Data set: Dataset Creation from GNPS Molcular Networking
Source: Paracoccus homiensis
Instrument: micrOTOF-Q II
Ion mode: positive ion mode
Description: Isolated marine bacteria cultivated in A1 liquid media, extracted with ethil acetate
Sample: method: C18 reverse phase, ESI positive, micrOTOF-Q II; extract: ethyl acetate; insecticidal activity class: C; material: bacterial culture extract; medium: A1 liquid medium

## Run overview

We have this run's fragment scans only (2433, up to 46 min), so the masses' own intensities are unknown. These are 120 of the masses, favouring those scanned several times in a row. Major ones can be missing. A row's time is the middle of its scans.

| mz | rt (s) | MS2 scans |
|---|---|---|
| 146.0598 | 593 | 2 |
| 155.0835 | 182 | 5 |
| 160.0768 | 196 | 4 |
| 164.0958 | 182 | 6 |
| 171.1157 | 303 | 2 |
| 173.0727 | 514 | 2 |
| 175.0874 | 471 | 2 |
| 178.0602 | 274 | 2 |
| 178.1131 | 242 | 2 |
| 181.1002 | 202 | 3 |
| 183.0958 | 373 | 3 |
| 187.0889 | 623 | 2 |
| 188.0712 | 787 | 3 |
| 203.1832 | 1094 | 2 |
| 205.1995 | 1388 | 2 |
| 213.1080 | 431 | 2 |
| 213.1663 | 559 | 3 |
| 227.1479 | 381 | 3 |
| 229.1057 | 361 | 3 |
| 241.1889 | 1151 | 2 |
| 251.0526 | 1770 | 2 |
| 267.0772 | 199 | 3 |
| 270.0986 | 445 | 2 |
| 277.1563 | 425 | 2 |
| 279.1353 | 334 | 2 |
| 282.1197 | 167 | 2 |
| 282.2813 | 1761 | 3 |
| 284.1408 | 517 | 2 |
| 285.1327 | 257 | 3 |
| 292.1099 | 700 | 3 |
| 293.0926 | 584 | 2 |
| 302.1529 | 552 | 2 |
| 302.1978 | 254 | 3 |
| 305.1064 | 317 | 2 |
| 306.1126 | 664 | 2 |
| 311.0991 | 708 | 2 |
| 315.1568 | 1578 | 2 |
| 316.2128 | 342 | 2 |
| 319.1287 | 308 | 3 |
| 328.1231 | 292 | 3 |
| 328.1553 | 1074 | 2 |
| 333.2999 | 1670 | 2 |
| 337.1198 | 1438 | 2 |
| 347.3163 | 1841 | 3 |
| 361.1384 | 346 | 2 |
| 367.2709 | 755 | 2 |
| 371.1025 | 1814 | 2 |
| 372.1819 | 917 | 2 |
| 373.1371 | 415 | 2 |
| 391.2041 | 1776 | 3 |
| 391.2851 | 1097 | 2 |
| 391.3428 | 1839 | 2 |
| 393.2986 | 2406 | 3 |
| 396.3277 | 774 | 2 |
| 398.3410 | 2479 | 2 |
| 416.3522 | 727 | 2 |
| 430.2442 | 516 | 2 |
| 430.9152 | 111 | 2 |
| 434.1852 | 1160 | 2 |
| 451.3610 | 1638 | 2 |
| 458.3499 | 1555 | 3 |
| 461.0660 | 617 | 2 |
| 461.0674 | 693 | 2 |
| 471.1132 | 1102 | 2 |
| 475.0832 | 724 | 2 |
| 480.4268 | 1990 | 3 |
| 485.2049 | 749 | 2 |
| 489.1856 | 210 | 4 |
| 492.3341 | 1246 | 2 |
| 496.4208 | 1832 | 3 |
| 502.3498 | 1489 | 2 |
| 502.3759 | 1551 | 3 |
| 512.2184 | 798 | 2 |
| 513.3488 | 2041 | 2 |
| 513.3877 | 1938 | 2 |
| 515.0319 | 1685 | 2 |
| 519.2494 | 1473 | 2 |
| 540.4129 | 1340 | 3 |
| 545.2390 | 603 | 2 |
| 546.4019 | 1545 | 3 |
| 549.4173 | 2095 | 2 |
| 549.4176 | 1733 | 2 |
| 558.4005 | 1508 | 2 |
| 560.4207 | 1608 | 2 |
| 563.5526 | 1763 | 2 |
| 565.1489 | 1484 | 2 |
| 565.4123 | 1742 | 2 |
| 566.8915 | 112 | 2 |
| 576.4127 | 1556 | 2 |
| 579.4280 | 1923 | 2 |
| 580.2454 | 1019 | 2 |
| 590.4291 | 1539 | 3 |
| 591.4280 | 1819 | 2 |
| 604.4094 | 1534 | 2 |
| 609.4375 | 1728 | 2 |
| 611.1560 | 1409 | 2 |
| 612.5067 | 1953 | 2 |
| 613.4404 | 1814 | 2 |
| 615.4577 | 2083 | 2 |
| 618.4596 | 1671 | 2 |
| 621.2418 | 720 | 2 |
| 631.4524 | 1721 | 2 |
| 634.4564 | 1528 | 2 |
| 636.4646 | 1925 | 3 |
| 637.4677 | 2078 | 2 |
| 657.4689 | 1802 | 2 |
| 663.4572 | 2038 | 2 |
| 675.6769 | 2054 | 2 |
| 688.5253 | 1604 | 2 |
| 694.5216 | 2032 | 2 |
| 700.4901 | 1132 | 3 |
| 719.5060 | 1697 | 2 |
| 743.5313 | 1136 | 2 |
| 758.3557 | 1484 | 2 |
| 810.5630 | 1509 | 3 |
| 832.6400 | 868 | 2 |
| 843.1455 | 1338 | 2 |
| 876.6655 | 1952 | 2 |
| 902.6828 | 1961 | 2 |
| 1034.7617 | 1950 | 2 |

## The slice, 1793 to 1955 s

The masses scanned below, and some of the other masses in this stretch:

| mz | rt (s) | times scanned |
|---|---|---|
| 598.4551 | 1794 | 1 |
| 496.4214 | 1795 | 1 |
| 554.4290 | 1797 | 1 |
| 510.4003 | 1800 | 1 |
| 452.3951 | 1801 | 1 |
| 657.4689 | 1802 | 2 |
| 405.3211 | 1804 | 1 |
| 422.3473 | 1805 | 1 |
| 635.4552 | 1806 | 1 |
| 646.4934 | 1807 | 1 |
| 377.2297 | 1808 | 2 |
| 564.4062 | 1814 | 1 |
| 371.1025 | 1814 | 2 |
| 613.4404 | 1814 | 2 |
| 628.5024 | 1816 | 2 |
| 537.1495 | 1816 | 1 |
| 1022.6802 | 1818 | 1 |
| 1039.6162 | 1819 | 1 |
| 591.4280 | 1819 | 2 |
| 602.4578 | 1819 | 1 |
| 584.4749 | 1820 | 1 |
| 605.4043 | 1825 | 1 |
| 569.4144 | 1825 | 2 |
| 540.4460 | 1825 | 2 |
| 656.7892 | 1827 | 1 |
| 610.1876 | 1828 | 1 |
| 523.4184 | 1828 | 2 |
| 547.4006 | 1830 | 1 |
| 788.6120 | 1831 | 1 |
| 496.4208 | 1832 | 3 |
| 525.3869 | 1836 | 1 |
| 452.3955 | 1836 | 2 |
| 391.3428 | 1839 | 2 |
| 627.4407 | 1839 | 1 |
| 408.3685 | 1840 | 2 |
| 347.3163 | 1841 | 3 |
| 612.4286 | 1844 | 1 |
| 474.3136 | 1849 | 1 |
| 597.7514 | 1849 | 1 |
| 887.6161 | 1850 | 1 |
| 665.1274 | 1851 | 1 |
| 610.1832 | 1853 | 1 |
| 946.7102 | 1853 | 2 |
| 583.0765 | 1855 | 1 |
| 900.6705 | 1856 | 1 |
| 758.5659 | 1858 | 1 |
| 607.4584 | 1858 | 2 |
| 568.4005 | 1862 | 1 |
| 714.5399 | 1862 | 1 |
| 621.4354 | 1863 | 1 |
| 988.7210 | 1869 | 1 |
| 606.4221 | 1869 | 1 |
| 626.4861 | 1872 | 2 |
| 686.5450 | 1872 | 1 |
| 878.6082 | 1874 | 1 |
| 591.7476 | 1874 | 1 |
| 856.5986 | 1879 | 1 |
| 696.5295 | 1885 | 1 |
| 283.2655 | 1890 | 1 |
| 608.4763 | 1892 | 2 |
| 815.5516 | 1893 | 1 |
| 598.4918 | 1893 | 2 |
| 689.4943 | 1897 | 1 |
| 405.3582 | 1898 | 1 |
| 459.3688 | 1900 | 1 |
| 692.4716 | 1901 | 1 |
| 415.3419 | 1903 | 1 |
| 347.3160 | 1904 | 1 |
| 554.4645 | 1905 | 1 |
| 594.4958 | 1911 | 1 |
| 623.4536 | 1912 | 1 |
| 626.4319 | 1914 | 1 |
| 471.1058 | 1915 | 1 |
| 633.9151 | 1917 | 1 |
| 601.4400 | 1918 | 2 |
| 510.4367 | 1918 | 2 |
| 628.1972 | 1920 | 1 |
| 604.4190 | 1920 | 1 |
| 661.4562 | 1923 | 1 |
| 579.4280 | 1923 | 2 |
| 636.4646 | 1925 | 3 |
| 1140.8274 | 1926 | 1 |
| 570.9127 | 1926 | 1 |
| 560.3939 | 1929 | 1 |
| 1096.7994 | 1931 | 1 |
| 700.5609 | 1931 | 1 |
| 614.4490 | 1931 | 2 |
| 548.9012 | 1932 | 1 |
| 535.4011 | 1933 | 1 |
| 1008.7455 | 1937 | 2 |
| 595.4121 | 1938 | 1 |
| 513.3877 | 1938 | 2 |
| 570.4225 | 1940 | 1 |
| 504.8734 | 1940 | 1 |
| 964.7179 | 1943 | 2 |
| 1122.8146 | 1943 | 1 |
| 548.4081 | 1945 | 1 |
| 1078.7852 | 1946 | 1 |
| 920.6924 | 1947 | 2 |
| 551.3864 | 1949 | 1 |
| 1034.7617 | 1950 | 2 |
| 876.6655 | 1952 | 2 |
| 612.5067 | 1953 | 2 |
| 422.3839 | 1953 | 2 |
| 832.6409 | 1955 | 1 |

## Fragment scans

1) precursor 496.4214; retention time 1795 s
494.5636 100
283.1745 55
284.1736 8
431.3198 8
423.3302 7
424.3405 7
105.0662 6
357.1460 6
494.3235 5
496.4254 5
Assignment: Best ion formula, uncertain: C26H58NO7+.

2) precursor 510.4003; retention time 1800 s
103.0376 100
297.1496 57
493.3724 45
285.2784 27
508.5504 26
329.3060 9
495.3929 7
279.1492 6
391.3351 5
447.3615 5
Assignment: Mass differences fit NH3 to 493.3724. Low-mass fragments fit 103.0376 C4H7O3+.

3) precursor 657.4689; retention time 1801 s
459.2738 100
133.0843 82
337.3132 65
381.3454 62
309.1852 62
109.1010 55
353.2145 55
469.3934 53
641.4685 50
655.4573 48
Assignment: Low-mass fragments fit 109.1010 C8H13+.

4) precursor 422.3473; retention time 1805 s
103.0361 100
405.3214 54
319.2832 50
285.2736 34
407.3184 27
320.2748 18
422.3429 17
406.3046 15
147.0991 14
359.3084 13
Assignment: Unknown.

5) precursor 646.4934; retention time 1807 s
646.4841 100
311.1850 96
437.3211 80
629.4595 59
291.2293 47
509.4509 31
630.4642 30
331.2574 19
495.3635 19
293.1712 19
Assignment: Mass differences fit NH3 to 629.4595.

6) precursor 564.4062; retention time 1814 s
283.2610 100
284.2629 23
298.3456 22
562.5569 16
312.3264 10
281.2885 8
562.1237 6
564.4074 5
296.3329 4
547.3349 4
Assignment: Formula candidates: C29H59NO7P+, score 0.13.

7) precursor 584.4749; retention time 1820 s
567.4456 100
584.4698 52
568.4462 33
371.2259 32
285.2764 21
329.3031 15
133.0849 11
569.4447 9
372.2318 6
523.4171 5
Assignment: Tentatively CCCCCCCCCCCCCCOCCOCCOCCOCCOCCOCCOCCOCCO or a related isomer (C30H62O9, [M+NH4]+). (p = 0.56). Likely class: Organooxygen compounds.
Assigned peaks:
  133.0849 = C6H13O3+
  285.2764 = C18H37O2+
  371.2259 = C16H35O9+
  523.4171 = C28H59O8+
  567.4456 = C30H63O9+
  584.4698 = C30H66NO9+ precursor

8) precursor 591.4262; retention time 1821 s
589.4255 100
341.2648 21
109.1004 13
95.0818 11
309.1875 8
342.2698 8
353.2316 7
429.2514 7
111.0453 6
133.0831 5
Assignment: Best ion formula, uncertain: C35H59O7+. This scan alone may not settle the call. Some main peaks are unassigned, so the spectrum may be mixed.

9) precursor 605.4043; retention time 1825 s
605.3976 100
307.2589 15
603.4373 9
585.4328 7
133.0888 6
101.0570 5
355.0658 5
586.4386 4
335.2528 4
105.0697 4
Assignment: Appears at about the same time as scan 7, and together they fit one molecule, C30H62O9, as [M+NH4]+ there and [M+K]+ here. The ion is then C30H62KO9+.

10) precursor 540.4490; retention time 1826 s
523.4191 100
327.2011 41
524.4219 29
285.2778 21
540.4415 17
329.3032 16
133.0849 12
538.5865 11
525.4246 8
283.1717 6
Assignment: Tentatively CCCCCCCCCCCCCCOCCOCCOCCOCCOCCOCCOCCO or a related isomer (C28H58O8, [M+NH4]+). (p = 0.65). Likely class: Organooxygen compounds.
Assigned peaks:
  285.2778 = C18H37O2+
  327.2011 = C14H31O8+
  523.4191 = C28H59O8+
  540.4415 = C28H62NO8+ precursor

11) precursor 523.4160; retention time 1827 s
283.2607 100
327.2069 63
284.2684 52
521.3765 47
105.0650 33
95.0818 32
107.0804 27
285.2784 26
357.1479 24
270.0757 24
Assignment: Appears at about the same time as scan 10, and together they fit one molecule, C28H58O8, as [M+NH4]+ there and [M+H]+ here. Without that clue: Low-mass fragments fit 107.0804 C3H11N2O2+, 105.0650 C3H9N2O2+.

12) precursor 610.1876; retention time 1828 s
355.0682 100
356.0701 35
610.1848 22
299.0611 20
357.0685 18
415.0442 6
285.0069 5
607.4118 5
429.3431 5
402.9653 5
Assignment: Reads as siloxane background ion. (p = 0.95)

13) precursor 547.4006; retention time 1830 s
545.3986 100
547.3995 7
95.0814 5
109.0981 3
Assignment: Best ion formula, uncertain: C33H55O6+. The call may need more than this one scan. Some main peaks are unassigned, so the spectrum may be mixed.

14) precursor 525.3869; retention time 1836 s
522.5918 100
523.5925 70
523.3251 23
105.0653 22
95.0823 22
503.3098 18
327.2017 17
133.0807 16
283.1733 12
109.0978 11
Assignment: Low-mass fragments fit 105.0653 C3H9N2O2+.

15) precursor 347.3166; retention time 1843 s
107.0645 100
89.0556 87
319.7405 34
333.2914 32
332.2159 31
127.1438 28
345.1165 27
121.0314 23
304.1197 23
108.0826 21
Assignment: Composition C20H43O4+; not identified further. This ion alone may not settle the call. Some main peaks are unassigned, so the spectrum may be mixed.

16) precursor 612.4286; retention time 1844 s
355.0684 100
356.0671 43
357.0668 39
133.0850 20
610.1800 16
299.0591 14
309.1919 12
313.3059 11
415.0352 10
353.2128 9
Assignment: Reads as siloxane background ion. (p = 0.95)

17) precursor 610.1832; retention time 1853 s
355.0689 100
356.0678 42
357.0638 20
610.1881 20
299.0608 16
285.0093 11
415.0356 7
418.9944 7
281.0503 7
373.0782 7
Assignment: Reads as siloxane background ion. (p = 0.95)

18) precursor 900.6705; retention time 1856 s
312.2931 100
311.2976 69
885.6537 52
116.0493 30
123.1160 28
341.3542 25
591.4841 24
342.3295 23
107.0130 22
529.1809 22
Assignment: Best ion formula, uncertain: C50H95NO10P+.

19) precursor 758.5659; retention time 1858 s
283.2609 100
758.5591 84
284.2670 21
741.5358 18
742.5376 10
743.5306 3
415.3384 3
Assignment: Tentatively CCCCCCCCCCCCCCCC(=O)OCCOCCOCCOCCOCCOCCOCCOCCOCCOCCOCCO or a related isomer (C38H76O13, [M+NH4]+). (p = 0.69).
Assigned peaks:
  283.2609 = C18H35O2+
  741.5358 = C38H77O13+
  758.5591 = C38H80NO13+ precursor

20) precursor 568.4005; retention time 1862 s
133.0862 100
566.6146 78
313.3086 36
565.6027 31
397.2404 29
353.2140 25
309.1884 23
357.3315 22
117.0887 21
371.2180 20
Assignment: Low-mass fragments fit 133.0862 C6H13O3+. Commonly read as 133.0862 (polyethylene glycol unit), though other structures fit.

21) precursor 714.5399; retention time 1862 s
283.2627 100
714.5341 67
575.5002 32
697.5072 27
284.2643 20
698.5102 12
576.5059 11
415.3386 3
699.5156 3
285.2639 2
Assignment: Tentatively CCCCCCCCCCCCCCCC(=O)OCCOCCOCCOCCOCCOCCOCCOCCOCCOCCO or a related isomer (C36H72O12, [M+NH4]+). (p = 0.68). Likely class: Fatty Acyls.
Assigned peaks:
  283.2627 = C18H35O2+
  697.5072 = C36H73O12+
  714.5341 = C36H76NO12+ precursor

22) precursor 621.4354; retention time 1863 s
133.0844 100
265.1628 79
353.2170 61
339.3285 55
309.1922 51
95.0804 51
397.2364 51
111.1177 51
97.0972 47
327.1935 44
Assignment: Not annotated.

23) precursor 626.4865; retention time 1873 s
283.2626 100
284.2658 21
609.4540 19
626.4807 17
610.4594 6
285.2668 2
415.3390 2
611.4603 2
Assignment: [M+NH4]+ of C32H64O10; probably CCCCCCCCCCCCCCCC(=O)OCCOCCOCCOCCOCCOCCOCCOCCO or a near isomer. (p = 0.73).
Assigned peaks:
  283.2626 = C18H35O2+
  609.4540 = C32H65O10+
  626.4807 = C32H68NO10+ precursor

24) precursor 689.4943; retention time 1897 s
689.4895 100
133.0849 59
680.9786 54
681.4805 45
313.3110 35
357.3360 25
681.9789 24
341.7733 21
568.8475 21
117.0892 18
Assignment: Best ion formula, uncertain: C36H74KO9+.

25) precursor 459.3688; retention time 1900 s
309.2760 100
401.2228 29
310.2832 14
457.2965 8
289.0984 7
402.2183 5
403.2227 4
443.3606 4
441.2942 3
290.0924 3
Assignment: C26H51O6+; most likely C26H50O6 as [M+H]+. No structure assigned. (p = 0.80). Likely class: Fatty Acyls.
Assigned peaks:
  309.2760 = C20H37O2+

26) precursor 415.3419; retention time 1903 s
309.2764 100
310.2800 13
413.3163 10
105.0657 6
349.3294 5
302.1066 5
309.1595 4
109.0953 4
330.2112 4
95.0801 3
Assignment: [M+H]+ of C24H46O5; probably 2-[2-(2-hydroxyethoxy)ethoxy]ethyl (Z)-octadec-9-enoate, CCCCCCCCC=CCCCCCCCC(=O)OCCOCCOCCO or a near isomer. (p = 0.72).
Assigned peaks:
  309.2764 = C20H37O2+

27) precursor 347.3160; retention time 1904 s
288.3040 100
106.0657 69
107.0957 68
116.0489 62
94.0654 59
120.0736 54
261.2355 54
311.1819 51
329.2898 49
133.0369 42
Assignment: Low-mass fragments fit 116.0489 C8H6N+, 106.0657 C7H8N+, 94.0654 C6H8N+.

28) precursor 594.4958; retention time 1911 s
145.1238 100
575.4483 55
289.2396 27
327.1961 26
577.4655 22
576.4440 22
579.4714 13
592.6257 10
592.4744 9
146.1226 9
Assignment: Best ion formula, uncertain: C32H68NO8+. Some main peaks are unassigned, so the spectrum may be mixed.

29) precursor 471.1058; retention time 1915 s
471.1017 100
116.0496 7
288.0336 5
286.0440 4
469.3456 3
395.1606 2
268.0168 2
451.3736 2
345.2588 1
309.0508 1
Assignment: Mass differences fit C6H10O5 to 309.0508. Low-mass fragments fit 116.0496 C8H6N+.

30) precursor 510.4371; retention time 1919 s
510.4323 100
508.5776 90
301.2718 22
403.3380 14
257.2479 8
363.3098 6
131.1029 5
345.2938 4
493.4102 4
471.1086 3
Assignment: Best ion formula, uncertain: C27H60NO7+. This scan alone may not settle the call.

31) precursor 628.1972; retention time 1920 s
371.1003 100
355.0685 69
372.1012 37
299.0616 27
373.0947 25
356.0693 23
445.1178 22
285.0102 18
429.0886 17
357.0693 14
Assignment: Reads as siloxane background ion. (p = 0.95)

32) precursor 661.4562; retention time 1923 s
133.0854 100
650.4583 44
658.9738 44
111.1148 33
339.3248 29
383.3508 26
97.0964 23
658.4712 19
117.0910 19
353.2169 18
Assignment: Low-mass fragments fit 117.0910 C6H13O2+.

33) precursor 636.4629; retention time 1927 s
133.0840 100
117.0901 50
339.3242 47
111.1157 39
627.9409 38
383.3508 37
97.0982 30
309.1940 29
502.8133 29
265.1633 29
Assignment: Low-mass fragments fit 111.1157 C8H15+.

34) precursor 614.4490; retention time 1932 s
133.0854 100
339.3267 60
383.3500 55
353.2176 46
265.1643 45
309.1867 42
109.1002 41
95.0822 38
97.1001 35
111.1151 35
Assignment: Best ion formula, uncertain: C30H64NO11+. The call may need more than this one scan.

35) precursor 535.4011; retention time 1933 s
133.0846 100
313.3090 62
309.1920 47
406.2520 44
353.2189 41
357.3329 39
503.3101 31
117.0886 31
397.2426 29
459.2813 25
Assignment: Best ion formula, uncertain: C32H55O6+. Some main peaks are unassigned, so the spectrum may be mixed.

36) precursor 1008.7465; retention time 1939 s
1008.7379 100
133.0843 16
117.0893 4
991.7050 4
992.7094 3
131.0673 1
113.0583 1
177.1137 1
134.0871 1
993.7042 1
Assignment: C50H106NO18+; most likely C50H102O18 as [M+NH4]+. No structure assigned. (p = 0.87).
Assigned peaks:
  113.0583 = C6H9O2+
  133.0843 = C6H13O3+
  991.7050 = C50H103O18+
  992.7094 = C49H102NO18+
  1008.7379 = C50H106NO18+ precursor
Possible structures for C50H102O18 [M+NH4]+ (probability):
  CCCCCCCCCCCCCCCCOCCOCCOCCOCCOCCOCCOCCOCCOCCOCCOCCOCCOCCOCCOCCOCCOCCO, p=52%
  other, p=48%

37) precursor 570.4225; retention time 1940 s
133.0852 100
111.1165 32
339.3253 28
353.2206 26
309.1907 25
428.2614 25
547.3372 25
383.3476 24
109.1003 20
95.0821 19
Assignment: Low-mass fragments fit 111.1165 C8H15+, 109.1003 C8H13+.

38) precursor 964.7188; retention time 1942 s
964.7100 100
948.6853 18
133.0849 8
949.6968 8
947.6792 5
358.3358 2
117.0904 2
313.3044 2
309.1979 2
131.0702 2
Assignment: Low-mass fragments fit 131.0702 C6H11O3+.

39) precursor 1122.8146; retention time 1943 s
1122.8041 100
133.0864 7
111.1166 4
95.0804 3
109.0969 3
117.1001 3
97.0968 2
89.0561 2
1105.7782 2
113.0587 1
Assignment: Mass differences fit NH3 to 1105.7782. Low-mass fragments fit 111.1166 C8H15+.

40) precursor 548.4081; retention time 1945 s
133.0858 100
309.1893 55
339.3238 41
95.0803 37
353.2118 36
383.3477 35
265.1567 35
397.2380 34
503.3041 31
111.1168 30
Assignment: Low-mass fragments fit 133.0858 C6H13O3+, 111.1168 C8H15+. Commonly read as 133.0858 (polyethylene glycol unit), though other structures fit.

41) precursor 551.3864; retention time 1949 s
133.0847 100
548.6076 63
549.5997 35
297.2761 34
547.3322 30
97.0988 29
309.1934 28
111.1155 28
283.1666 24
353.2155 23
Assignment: Low-mass fragments fit 111.1155 C8H15+.

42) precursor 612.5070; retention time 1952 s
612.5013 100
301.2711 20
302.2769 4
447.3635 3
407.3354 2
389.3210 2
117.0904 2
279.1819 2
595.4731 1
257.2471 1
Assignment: Best ion formula, uncertain: C32H70NO9+. (p = 0.69).
Assigned peaks:
  117.0904 = C6H13O2+
  257.2471 = C16H33O2+
  301.2711 = C18H37O3+
  407.3354 = C22H47O6+
  595.4731 = C32H67O9+
  612.5013 = C32H70NO9+ precursor

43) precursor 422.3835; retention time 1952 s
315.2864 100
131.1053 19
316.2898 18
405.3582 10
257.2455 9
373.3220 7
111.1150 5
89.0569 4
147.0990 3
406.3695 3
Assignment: C23H52NO5+; most likely C23H48O5 as [M+NH4]+. No structure assigned. Some main peaks are unassigned, so the spectrum may be mixed.

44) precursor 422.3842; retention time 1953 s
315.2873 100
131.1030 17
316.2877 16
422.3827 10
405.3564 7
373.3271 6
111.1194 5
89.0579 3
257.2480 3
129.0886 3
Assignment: C23H52NO5+; most likely C23H48O5 as [M+NH4]+. No structure assigned. Some main peaks are unassigned, so the spectrum may be mixed.

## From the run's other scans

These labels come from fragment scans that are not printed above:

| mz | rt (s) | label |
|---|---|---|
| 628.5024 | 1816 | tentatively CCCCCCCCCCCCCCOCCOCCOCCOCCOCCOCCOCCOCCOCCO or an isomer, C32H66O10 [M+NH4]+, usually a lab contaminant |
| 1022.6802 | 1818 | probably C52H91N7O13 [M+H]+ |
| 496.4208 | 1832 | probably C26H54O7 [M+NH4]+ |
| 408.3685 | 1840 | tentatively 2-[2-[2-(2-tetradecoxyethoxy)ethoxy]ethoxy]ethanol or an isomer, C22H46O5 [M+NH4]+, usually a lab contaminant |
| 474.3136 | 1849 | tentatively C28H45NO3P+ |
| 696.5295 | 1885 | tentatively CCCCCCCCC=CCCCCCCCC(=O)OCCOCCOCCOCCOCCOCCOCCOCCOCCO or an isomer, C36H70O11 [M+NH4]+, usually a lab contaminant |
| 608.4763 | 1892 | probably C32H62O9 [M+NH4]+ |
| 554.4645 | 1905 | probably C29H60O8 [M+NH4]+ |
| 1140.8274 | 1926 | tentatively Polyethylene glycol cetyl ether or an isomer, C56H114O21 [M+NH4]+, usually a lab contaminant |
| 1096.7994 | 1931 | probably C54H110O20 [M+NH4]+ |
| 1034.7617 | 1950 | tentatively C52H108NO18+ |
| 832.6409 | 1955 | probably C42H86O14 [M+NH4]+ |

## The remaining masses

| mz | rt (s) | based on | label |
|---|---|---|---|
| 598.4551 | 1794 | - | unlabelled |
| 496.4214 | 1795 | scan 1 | tentatively C26H58NO7+ |
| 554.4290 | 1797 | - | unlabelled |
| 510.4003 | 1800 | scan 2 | unlabelled |
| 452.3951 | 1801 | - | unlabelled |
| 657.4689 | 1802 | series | probably an ethoxylated polymer, in a series 44.026 Da apart in neutral mass |
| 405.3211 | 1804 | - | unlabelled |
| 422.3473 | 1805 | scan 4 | unlabelled |
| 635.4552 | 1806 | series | probably an ethoxylated polymer, in a series 44.026 Da apart in neutral mass |
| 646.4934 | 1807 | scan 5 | unlabelled |
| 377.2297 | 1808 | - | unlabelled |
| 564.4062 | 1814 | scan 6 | unlabelled |
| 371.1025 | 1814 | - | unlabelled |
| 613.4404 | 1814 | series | probably an ethoxylated polymer, in a series 44.026 Da apart in neutral mass |
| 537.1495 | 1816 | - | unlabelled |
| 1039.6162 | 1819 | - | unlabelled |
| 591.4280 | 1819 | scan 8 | tentatively C35H59O7+ (the spectrum may be mixed), in a PEG-type series, so probably a contaminant |
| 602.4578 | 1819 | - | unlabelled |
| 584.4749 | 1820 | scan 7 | tentatively CCCCCCCCCCCCCCOCCOCCOCCOCCOCCOCCOCCOCCO or an isomer, C30H62O9 [M+NH4]+, usually a lab contaminant |
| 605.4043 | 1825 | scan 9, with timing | probably [M+K]+ of the molecule that gives 584.4749 (tentatively CCCCCCCCCCCCCCOCCOCCOCCOCCOCCOCCOCCOCCO or an isomer), usually a lab contaminant |
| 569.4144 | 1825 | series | probably an ethoxylated polymer, in a series 44.026 Da apart in neutral mass |
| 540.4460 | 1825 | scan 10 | tentatively CCCCCCCCCCCCCCOCCOCCOCCOCCOCCOCCOCCO or an isomer, C28H58O8 [M+NH4]+, usually a lab contaminant |
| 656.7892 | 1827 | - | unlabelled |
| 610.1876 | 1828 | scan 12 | probably a siloxane background ion |
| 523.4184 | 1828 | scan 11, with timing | probably [M+H]+ of the molecule that gives 540.4460 (tentatively CCCCCCCCCCCCCCOCCOCCOCCOCCOCCOCCOCCO or an isomer), usually a lab contaminant |
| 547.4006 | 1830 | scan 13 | tentatively C33H55O6+ (the spectrum may be mixed), in a PEG-type series, so probably a contaminant |
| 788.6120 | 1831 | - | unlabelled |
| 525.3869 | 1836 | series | probably an ethoxylated polymer, in a series 44.026 Da apart in neutral mass |
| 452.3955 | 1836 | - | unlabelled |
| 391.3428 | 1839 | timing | probably [M+H]+ of the molecule that gives 408.3685 (C22H46O5), usually a lab contaminant |
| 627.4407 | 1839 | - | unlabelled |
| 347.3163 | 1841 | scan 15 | probably C20H43O4+ (the spectrum may be mixed) |
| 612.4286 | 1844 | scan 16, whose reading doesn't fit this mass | unlabelled |
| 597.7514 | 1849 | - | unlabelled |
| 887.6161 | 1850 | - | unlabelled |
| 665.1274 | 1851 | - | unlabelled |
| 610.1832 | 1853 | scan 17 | probably a siloxane background ion |
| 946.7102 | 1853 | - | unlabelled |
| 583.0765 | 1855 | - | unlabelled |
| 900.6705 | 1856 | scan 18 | tentatively C50H95NO10P+ |
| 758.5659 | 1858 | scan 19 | tentatively CCCCCCCCCCCCCCCC(=O)OCCOCCOCCOCCOCCOCCOCCOCCOCCOCCOCCO or an isomer, C38H76O13 [M+NH4]+, usually a lab contaminant |
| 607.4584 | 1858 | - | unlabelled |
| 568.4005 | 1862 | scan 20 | unlabelled |
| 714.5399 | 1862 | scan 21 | tentatively CCCCCCCCCCCCCCCC(=O)OCCOCCOCCOCCOCCOCCOCCOCCOCCOCCO or an isomer, C36H72O12 [M+NH4]+, usually a lab contaminant |
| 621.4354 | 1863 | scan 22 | unlabelled |
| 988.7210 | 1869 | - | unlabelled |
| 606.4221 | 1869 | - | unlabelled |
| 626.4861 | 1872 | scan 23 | likely CCCCCCCCCCCCCCCC(=O)OCCOCCOCCOCCOCCOCCOCCOCCO or an isomer, C32H64O10 [M+NH4]+, usually a lab contaminant |
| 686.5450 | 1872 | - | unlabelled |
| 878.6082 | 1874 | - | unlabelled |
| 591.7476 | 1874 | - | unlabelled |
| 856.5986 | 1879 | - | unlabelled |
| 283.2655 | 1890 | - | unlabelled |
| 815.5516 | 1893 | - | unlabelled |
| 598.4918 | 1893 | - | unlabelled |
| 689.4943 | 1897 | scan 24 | tentatively C36H74KO9+ |
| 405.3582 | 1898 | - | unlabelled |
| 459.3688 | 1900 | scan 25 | probably C26H50O6 [M+H]+ |
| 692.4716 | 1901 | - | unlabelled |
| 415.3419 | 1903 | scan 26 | likely 2-[2-(2-hydroxyethoxy)ethoxy]ethyl (Z)-octadec-9-enoate or an isomer, C24H46O5 [M+H]+, usually a lab contaminant |
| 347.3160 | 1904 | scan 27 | unlabelled |
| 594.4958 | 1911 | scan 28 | tentatively C32H68NO8+ (the spectrum may be mixed) |
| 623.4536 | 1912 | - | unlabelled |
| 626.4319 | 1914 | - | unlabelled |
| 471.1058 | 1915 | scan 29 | unlabelled |
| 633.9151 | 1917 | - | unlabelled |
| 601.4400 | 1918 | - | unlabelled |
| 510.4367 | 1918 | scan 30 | tentatively C27H60NO7+ |
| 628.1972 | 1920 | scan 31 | probably a siloxane background ion |
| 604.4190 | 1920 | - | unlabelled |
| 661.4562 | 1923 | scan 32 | unlabelled |
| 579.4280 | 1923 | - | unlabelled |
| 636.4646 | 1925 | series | probably an ethoxylated polymer, in a series 44.026 Da apart in neutral mass |
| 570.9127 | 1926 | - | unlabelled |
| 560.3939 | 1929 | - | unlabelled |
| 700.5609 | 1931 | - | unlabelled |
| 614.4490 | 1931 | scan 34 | tentatively C30H64NO11+, in a PEG-type series, so probably a contaminant |
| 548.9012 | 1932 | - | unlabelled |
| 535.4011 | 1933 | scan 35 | tentatively C32H55O6+ (the spectrum may be mixed) |
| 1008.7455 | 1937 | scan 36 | probably C50H102O18 [M+NH4]+ |
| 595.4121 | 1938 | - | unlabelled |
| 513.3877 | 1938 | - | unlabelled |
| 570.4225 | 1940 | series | probably an ethoxylated polymer, in a series 44.026 Da apart in neutral mass |
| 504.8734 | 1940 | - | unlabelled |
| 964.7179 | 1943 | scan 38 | unlabelled |
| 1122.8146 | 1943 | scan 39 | unlabelled |
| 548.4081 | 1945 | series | probably an ethoxylated polymer, in a series 44.026 Da apart in neutral mass |
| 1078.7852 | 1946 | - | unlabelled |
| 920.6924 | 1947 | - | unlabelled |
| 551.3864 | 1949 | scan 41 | unlabelled |
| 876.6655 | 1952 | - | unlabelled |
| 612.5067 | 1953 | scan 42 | tentatively C32H70NO9+, in a PEG-type series, so probably a contaminant |
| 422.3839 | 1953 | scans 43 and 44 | probably C23H48O5 [M+NH4]+ (the spectrum may be mixed) |

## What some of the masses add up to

- At 1820 s, 2 masses probably come from one molecule, tentatively CCCCCCCCCCCCCCOCCOCCOCCOCCOCCOCCOCCOCCO or an isomer (C30H62O9), usually a lab contaminant: 584.4749 [M+NH4]+ and 605.4043 [M+K]+.
- At 1825 s, 2 masses probably come from one molecule, tentatively CCCCCCCCCCCCCCOCCOCCOCCOCCOCCOCCOCCO or an isomer (C28H58O8), usually a lab contaminant: 540.4460 [M+NH4]+ and 523.4184 [M+H]+.
- At 1840 s, 2 masses probably come from one molecule, tentatively 2-[2-[2-(2-tetradecoxyethoxy)ethoxy]ethoxy]ethanol or an isomer (C22H46O5), usually a lab contaminant: 408.3685 [M+NH4]+ and 391.3428 [M+H]+.